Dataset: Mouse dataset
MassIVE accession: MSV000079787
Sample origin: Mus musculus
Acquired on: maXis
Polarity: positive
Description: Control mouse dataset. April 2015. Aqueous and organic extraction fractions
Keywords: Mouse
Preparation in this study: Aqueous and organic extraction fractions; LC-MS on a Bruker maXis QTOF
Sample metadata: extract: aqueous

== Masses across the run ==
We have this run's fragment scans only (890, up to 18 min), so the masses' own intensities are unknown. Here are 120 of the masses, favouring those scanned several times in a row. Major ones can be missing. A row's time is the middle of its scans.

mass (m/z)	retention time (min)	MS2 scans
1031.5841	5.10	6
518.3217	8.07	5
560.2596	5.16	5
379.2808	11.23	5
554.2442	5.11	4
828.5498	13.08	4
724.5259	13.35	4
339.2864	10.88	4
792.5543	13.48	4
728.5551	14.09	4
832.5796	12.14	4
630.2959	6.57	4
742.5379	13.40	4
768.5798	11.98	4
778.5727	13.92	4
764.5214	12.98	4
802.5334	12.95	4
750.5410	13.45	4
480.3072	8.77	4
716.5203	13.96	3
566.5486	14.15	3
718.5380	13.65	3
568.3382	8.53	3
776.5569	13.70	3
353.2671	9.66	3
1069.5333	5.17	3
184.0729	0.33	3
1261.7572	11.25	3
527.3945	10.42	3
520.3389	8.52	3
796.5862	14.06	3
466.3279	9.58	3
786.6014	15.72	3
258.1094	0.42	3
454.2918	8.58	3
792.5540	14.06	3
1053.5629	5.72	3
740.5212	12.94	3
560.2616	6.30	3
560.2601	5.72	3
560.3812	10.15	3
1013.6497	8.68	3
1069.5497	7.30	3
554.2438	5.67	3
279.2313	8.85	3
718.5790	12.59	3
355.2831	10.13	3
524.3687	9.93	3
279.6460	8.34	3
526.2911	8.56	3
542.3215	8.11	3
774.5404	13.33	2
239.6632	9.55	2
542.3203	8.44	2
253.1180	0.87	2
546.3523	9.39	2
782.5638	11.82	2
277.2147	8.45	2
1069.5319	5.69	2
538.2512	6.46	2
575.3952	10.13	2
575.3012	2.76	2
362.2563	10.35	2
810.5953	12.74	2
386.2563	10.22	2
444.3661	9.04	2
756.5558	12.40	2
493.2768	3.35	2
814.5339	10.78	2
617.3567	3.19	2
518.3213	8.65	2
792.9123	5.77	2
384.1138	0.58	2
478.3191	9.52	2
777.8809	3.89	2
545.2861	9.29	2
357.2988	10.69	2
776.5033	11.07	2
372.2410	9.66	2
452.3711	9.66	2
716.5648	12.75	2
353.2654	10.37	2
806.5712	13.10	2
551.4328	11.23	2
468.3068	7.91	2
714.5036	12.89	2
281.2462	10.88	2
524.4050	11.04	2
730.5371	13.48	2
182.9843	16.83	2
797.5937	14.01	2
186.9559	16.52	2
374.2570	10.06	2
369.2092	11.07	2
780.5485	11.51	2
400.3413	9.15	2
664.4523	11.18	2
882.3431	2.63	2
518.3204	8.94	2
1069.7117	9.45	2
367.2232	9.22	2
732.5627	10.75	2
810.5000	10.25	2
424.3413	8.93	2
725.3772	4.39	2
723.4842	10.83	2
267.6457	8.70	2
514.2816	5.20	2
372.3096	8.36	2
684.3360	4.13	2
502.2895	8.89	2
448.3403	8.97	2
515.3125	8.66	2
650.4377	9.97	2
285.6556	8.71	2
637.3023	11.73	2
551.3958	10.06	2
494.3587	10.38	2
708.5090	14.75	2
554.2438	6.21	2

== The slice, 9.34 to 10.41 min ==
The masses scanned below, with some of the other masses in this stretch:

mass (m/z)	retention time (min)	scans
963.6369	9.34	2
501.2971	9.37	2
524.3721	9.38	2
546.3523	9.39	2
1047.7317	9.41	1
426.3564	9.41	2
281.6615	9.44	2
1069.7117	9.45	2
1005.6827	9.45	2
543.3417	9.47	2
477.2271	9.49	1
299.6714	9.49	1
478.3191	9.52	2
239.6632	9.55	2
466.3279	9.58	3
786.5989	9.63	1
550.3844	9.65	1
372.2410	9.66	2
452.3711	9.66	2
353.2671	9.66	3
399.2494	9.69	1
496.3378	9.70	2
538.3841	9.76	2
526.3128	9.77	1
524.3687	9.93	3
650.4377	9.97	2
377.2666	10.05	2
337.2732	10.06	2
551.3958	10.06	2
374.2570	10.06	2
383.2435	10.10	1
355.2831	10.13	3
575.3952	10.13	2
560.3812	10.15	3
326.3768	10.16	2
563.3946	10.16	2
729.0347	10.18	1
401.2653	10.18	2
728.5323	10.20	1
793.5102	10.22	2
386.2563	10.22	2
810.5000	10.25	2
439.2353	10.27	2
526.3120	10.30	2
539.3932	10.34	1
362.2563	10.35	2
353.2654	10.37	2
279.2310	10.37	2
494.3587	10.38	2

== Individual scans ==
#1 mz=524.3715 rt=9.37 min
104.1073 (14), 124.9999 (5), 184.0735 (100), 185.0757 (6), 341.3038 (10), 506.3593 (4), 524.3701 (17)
Fragments are those of a lysophosphatidylcholine. Mass fits LPC 18:0, C26H54NO7P, as [M+H]+. Branching and the place of the chain on the backbone are not determined.
Peak formulas, by exact mass:
- 104.1073 C5H14NO+
- 124.9999 C2H6O4P+
- 341.3038 C21H41O3+
- 506.3593 C26H53NO6P+ loss of H2O
- 524.3701 precursor

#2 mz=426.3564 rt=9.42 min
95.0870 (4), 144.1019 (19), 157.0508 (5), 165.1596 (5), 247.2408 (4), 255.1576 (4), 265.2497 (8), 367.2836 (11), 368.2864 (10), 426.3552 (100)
Ion formula C25H48NO4+; adduct and structure open. Likely class: Fatty Acyls.
Peak formulas, by exact mass:
- 144.1019 C7H14NO2+
- 247.2408 C18H31+
- 255.1576 C14H23O4+
- 265.2497 C18H33O+
- 367.2836 C22H39O4+ loss of C3H9N
- 426.3552 precursor

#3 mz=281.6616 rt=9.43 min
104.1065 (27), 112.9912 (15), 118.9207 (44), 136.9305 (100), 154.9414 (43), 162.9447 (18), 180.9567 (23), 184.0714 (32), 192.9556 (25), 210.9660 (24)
Likely inorganic or metal-containing ion.

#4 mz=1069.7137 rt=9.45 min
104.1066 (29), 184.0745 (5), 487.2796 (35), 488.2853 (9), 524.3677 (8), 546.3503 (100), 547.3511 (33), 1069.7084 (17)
Elutes with scan 1, and the two masses fit one molecule, C26H54NO7P, as [M+H]+ there and [2M+Na]+ here. The ion is then C52H108N2NaO14P2+.

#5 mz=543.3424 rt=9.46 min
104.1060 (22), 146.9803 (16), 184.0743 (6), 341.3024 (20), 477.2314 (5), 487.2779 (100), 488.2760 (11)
Likely the lipid LPS 18:0 (C24H48NO9P, [M+NH4]+). Another ion of the same compound would help confirm this.
Peak formulas, by exact mass:
- 104.1060 C5H14NO+
- 341.3024 C21H41O3+
- 487.2779 C20H44N2O9P+ loss of C4H8

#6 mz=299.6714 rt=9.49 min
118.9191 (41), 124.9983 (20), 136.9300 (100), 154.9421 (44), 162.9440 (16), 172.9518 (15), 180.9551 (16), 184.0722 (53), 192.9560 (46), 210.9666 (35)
Likely inorganic or metal-containing ion.

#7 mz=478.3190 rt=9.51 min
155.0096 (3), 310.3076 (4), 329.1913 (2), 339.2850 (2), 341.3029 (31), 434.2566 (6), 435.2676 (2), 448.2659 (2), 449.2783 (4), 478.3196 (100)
Best ion formula, uncertain: C33H40N3+. This scan alone may not settle the call.

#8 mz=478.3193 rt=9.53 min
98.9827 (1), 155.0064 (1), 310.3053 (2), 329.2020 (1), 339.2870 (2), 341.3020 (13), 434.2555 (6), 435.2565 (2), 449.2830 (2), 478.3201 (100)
Best ion formula, uncertain: C33H40N3+. This scan alone may not settle the call.

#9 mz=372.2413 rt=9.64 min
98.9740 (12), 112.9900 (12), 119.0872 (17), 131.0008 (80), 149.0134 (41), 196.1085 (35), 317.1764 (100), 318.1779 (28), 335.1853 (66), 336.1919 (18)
Best ion formula, uncertain: C23H35NOP+. Possibly formed in the source. Much of the strong signal is not assigned to this ion.

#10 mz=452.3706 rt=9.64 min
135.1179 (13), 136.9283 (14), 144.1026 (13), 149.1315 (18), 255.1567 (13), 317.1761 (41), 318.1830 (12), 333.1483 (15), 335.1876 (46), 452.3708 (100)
Best ion formula, uncertain: C27H50NO4+. This scan alone may not settle the call.

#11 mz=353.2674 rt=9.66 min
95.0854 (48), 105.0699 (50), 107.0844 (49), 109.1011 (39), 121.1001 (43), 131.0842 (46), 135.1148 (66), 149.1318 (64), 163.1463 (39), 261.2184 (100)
Likely the lipid MG 18:3 (C21H36O4, [M+H]+).
Peak formulas, by exact mass:
- 95.0854 C7H11+
- 105.0699 C8H9+
- 107.0844 C8H11+
- 109.1011 C8H13+
- 121.1001 C9H13+
- 131.0842 C10H11+
- 135.1148 C10H15+
- 149.1318 C11H17+
- 163.1463 C12H19+
- 261.2184 C18H29O+ loss of C3H8O3

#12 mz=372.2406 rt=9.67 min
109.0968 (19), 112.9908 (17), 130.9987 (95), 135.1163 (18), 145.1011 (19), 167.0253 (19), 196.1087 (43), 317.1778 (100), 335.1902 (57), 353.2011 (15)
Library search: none. Formula: undetermined. By mass alone: 145.1011 C11H13+, 135.1163 C10H15+.

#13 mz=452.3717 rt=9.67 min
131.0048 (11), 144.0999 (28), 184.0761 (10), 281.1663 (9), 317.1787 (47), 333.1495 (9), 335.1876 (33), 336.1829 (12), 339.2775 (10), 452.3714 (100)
Best ion formula, uncertain: C27H50NO4+. This scan alone may not settle the call.

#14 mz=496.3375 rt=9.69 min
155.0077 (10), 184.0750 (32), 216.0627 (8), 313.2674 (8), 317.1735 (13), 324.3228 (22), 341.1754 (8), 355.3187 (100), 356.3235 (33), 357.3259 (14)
Best ion formula, uncertain: C24H51NO7P+. Likely class: Glycerophospholipids.
Peak formulas, by exact mass:
- 317.1735 C12H30O7P+
- 324.3228 C21H42NO+
- 355.3187 C22H43O3+

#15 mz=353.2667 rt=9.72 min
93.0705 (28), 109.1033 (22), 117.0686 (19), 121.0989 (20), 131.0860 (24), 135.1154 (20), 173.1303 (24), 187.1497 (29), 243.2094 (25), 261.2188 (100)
Best ion formula, uncertain: C21H37O4+.
Peak formulas, by exact mass:
- 93.0705 C7H9+
- 117.0686 C9H9+
- 131.0860 C10H11+
- 135.1154 C10H15+
- 173.1303 C13H17+
- 243.2094 C18H27+
- 261.2188 C18H29O+ loss of C3H8O3

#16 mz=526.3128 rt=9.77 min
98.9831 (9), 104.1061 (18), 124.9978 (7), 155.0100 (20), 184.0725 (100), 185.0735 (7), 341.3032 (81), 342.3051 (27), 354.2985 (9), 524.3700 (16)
Tentatively the lipid LPS 18:0 (C24H48NO9P, [M+H]+).
Peak formulas, by exact mass:
- 98.9831 H4O4P+
- 104.1061 C5H14NO+
- 124.9978 C2H6O4P+
- 155.0100 C3H8O5P+
- 341.3032 C21H41O3+
- 354.2985 C21H40NO3+

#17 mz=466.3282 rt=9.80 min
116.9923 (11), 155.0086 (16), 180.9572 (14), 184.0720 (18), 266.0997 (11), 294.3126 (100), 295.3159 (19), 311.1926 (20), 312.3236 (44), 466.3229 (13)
Best ion formula, uncertain: C23H49NO6P+. Likely class: Glycerophospholipids.
Peak formulas, by exact mass:
- 155.0086 C3H8O5P+
- 294.3126 C20H40N+
- 312.3236 C20H42NO+
- 466.3229 precursor

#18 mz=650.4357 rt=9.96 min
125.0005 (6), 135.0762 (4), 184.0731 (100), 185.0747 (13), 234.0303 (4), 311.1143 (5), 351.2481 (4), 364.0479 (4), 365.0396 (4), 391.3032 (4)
Tentatively the lipid PC 25:1;O (C33H64NO9P, [M+H]+).
Peak formulas, by exact mass:
- 125.0005 C2H6O4P+
- 351.2481 C21H35O4+
- 391.3032 C21H43O6+

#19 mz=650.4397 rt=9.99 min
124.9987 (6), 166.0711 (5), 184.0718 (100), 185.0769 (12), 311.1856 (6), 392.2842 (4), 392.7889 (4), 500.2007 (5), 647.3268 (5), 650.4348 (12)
Likely the lipid PC 25:1;O (C33H64NO9P, [M+H]+).
Peak formulas, by exact mass:
- 124.9987 C2H6O4P+
- 166.0711 C5H12NO5+
- 311.1856 C17H27O5+
- 650.4348 precursor

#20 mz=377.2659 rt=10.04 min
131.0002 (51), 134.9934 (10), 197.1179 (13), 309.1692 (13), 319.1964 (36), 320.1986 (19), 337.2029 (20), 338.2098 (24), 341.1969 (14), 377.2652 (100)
Best ion formula, uncertain: C23H37O4+. This scan alone may not settle the call. Much of the strong signal is not assigned to this ion.

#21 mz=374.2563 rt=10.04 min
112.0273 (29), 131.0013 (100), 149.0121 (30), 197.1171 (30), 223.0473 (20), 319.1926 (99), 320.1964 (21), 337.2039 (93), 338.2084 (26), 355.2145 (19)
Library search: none. Formula: undetermined.

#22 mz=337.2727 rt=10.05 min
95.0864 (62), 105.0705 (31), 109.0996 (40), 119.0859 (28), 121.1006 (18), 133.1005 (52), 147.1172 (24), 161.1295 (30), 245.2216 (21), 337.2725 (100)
Best ion formula, uncertain: C21H37O3+.
Candidates for C21H36O3 [M+H]+, with the chance of each:
- Pregnanetriol, CC(O)C1(O)CCC2C3CCC4CC(O)CCC4(C)C3CCC21C: 0.12
- none of these: 0.88
Peak formulas, by exact mass:
- 95.0864 C7H11+
- 105.0705 C8H9+
- 109.0996 C8H13+
- 119.0859 C9H11+
- 121.1006 C9H13+
- 133.1005 C10H13+
- 147.1172 C11H15+
- 337.2725 precursor

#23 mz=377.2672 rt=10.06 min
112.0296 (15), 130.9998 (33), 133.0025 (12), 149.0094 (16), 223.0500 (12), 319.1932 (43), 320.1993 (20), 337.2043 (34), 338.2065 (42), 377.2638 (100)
Best ion formula, uncertain: C23H37O4+. This scan alone may not settle the call.

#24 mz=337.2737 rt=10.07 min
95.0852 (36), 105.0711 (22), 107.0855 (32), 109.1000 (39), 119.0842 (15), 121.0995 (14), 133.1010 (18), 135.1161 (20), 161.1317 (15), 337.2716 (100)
Tentatively the lipid MG 18:2 (C21H38O4, [M+H-H2O]+).
Peak formulas, by exact mass:
- 95.0852 C7H11+
- 107.0855 C8H11+
- 109.1000 C8H13+
- 119.0842 C9H11+
- 121.0995 C9H13+
- 133.1010 C10H13+
- 135.1161 C10H15+
- 161.1317 C12H17+
- 337.2716 precursor

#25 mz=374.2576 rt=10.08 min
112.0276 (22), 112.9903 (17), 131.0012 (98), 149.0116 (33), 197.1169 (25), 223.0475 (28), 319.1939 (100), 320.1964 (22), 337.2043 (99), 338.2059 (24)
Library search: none. Formula: undetermined.

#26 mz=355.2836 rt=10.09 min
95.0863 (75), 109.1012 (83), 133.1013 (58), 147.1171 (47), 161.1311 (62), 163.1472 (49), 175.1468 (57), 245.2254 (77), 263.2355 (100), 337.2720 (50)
Elutes with scan 24, and together they fit one molecule, C21H38O4, as [M+H-H2O]+ there and [M+H]+ here. So this ion is probably C21H39O4+.
Peak formulas, by exact mass:
- 95.0863 C7H11+
- 109.1012 C8H13+
- 133.1013 C10H13+
- 147.1171 C11H15+
- 161.1311 C12H17+
- 163.1472 C12H19+
- 175.1468 C13H19+
- 245.2254 C18H29+
- 263.2355 C18H31O+ loss of C3H8O3
- 337.2720 C21H37O3+ loss of H2O

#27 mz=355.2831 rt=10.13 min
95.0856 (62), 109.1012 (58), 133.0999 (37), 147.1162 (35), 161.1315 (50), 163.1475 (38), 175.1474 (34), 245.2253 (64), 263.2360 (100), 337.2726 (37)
Appears at about the same time as scan 24, and the two masses fit one molecule, C21H38O4, as [M+H-H2O]+ there and [M+H]+ here. That would make the ion C21H39O4+.
Peak formulas, by exact mass:
- 95.0856 C7H11+
- 109.1012 C8H13+
- 133.0999 C10H13+
- 147.1162 C11H15+
- 161.1315 C12H17+
- 163.1475 C12H19+
- 175.1474 C13H19+
- 245.2253 C18H29+
- 263.2360 C18H31O+ loss of C3H8O3
- 337.2726 C21H37O3+ loss of H2O

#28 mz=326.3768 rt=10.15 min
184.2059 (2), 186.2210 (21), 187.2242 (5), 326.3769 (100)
[M]+ of C22H48N; a weak lead is Didecyl-dimethylammonium, CCCCCCCCCC[N+](C)(C)CCCCCCCCCC or something close to it. Likely class: Organonitrogen compounds. This scan alone may not settle the call.
Peak formulas, by exact mass:
- 184.2059 C12H26N+
- 186.2210 C12H28N+
- 326.3769 precursor

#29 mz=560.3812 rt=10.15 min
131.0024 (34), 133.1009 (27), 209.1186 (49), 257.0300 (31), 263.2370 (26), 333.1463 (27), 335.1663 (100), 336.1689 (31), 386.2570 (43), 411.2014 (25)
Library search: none. Formula: undetermined. By mass alone: 133.1009 C10H13+.

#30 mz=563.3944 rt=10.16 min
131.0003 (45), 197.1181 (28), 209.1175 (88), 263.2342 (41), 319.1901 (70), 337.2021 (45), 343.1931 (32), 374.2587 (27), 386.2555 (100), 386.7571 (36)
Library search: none. Formula: undetermined.

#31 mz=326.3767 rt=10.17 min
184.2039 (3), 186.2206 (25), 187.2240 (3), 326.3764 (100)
[M]+ of C22H48N; a weak lead is Didecyl-dimethylammonium, CCCCCCCCCC[N+](C)(C)CCCCCCCCCC or something close to it. Likely class: Organonitrogen compounds. This scan alone may not settle the call.
Peak formulas, by exact mass:
- 184.2039 C12H26N+
- 186.2206 C12H28N+
- 326.3764 precursor

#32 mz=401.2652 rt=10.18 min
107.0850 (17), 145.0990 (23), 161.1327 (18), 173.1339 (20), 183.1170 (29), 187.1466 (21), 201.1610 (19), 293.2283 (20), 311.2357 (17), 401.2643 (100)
Best ion formula, uncertain: C25H37O4+. This scan alone may not settle the call.
Candidates for C25H36O4 [M+H]+, with the chance of each:
- CC(=O)OC(C)=C1CCC2C3CC=C4CC(OC(C)=O)CCC4(C)C3CCC12C: 0.06
- CC(=O)OC1CCC2(C)C(=CCC3C2CCC2(C)C(C(C)OC(C)=O)=CCC32)C1: 0.04
- CC=C1C(OC(C)=O)CC2C3CC=C4CC(OC(C)=O)CCC4(C)C3CCC12C: 0.03
- none of these: 0.87
Peak formulas, by exact mass:
- 107.0850 C8H11+
- 145.0990 C11H13+
- 161.1327 C12H17+
- 183.1170 C14H15+
- 187.1466 C14H19+
- 201.1610 C15H21+
- 311.2357 C22H31O+ loss of C3H6O3
- 401.2643 precursor

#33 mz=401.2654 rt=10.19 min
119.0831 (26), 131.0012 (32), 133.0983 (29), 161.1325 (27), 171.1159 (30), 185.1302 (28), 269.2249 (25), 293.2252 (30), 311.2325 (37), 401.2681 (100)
Ion formula C25H37O4+; adduct and structure open. This scan alone may not settle the call.

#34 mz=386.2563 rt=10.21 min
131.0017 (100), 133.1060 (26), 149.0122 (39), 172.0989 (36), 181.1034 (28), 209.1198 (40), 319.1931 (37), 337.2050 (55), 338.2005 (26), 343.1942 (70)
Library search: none. Formula: undetermined.

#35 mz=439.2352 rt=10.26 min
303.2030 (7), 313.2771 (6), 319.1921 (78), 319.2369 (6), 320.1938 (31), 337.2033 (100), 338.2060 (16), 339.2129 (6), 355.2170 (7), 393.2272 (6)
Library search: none. Ranked ion formulas (unconfirmed): C21H35N4O4S+ 0.13.

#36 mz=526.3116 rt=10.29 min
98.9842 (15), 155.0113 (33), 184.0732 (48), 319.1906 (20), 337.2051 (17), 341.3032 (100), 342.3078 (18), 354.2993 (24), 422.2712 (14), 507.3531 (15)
Likely the lipid LPS 18:0 (C24H48NO9P, [M+H]+).
Peak formulas, by exact mass:
- 98.9842 H4O4P+
- 341.3032 C21H41O3+
- 354.2993 C21H40NO3+

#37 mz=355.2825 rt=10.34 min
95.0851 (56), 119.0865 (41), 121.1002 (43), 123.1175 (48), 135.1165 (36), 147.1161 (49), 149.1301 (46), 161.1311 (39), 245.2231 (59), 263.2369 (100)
This mass peaks at the same time as that of scan 24, and the two masses fit one molecule, C21H38O4, as [M+H-H2O]+ there and [M+H]+ here. The ion is then C21H39O4+.
Peak formulas, by exact mass:
- 95.0851 C7H11+
- 119.0865 C9H11+
- 121.1002 C9H13+
- 123.1175 C9H15+
- 135.1165 C10H15+
- 147.1161 C11H15+
- 161.1311 C12H17+
- 245.2231 C18H29+
- 263.2369 C18H31O+ loss of C3H8O3

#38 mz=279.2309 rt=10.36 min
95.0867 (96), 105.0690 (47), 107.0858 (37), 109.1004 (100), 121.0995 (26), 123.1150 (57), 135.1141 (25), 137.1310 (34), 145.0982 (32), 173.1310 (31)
Ion formula C18H31O2+; adduct and structure open.
Peak formulas, by exact mass:
- 95.0867 C7H11+
- 105.0690 C8H9+
- 107.0858 C8H11+
- 109.1004 C8H13+
- 121.0995 C9H13+
- 123.1150 C9H15+
- 137.1310 C10H17+

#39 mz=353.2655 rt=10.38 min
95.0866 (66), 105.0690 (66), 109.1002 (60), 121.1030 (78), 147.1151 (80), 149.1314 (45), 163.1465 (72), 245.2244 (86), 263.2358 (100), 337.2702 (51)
Best ion formula, uncertain: C21H37O4+.
Peak formulas, by exact mass:
- 95.0866 C7H11+
- 105.0690 C8H9+
- 109.1002 C8H13+
- 147.1151 C11H15+
- 149.1314 C11H17+
- 163.1465 C12H19+
- 245.2244 C18H29+
- 263.2358 C18H31O+ loss of C3H6O3

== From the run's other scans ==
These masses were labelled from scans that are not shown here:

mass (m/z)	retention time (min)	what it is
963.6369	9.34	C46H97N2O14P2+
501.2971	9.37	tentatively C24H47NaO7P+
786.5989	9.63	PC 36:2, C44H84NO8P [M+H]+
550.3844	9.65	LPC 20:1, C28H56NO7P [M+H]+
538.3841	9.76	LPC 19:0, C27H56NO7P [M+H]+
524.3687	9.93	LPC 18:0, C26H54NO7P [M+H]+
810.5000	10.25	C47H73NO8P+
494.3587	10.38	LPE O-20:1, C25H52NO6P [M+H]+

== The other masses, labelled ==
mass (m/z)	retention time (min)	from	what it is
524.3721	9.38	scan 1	LPC 18:0, C26H54NO7P [M+H]+
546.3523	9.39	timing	probably [M+Na]+ of the molecule that gives 524.3721 (LPC 18:0)
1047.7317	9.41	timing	probably [2M+H]+ of the molecule that gives 524.3721 (LPC 18:0)
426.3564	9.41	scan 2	C25H48NO4+
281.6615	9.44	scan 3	probably an inorganic or metal-containing ion
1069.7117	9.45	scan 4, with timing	probably [2M+Na]+ of the molecule that gives 524.3721 (LPC 18:0)
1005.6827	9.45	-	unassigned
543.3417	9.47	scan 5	likely LPS 18:0, C24H48NO9P [M+NH4]+
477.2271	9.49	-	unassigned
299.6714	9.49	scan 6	probably an inorganic or metal-containing ion
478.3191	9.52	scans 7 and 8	tentatively C33H40N3+
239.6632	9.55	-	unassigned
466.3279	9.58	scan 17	tentatively C23H49NO6P+
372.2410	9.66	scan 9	tentatively C23H35NOP+ (the spectrum may be mixed)
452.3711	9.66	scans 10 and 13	tentatively C27H50NO4+
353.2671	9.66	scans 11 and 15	likely MG 18:3, C21H36O4 [M+H]+
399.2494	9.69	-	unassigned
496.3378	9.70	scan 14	tentatively C24H51NO7P+
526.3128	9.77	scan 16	tentatively LPS 18:0, C24H48NO9P [M+H]+
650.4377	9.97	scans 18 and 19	likely PC 25:1;O, C33H64NO9P [M+H]+
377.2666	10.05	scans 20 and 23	tentatively C23H37O4+ (the spectrum may be mixed)
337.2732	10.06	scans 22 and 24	tentatively MG 18:2, C21H38O4 [M+H-H2O]+
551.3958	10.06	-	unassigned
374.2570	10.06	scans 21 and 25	unassigned
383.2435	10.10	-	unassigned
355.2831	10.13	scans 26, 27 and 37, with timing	probably [M+H]+ of the molecule that gives 337.2732 (tentatively MG 18:2)
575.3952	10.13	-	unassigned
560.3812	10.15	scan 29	unassigned
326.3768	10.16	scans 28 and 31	tentatively Didecyl-dimethylammonium or an isomer, C22H48N [M]+, usually a lab contaminant
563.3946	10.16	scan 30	unassigned
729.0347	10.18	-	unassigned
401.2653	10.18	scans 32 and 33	tentatively C25H37O4+
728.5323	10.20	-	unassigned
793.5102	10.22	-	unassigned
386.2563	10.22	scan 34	unassigned
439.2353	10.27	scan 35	unassigned
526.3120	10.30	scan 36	likely LPS 18:0, C24H48NO9P [M+H]+
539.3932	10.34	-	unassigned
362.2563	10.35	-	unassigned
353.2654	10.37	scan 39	tentatively C21H37O4+
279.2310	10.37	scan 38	C18H31O2+

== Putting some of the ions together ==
- At 9.38 min, 4 masses probably come from one molecule, LPC 18:0 (C26H54NO7P): 524.3721 [M+H]+, 546.3523 [M+Na]+, 1047.7317 [2M+H]+ and 1069.7117 [2M+Na]+.
- At 10.06 min, 2 masses probably come from one molecule, tentatively MG 18:2 (C21H38O4): 337.2732 [M+H-H2O]+ and 355.2831 [M+H]+.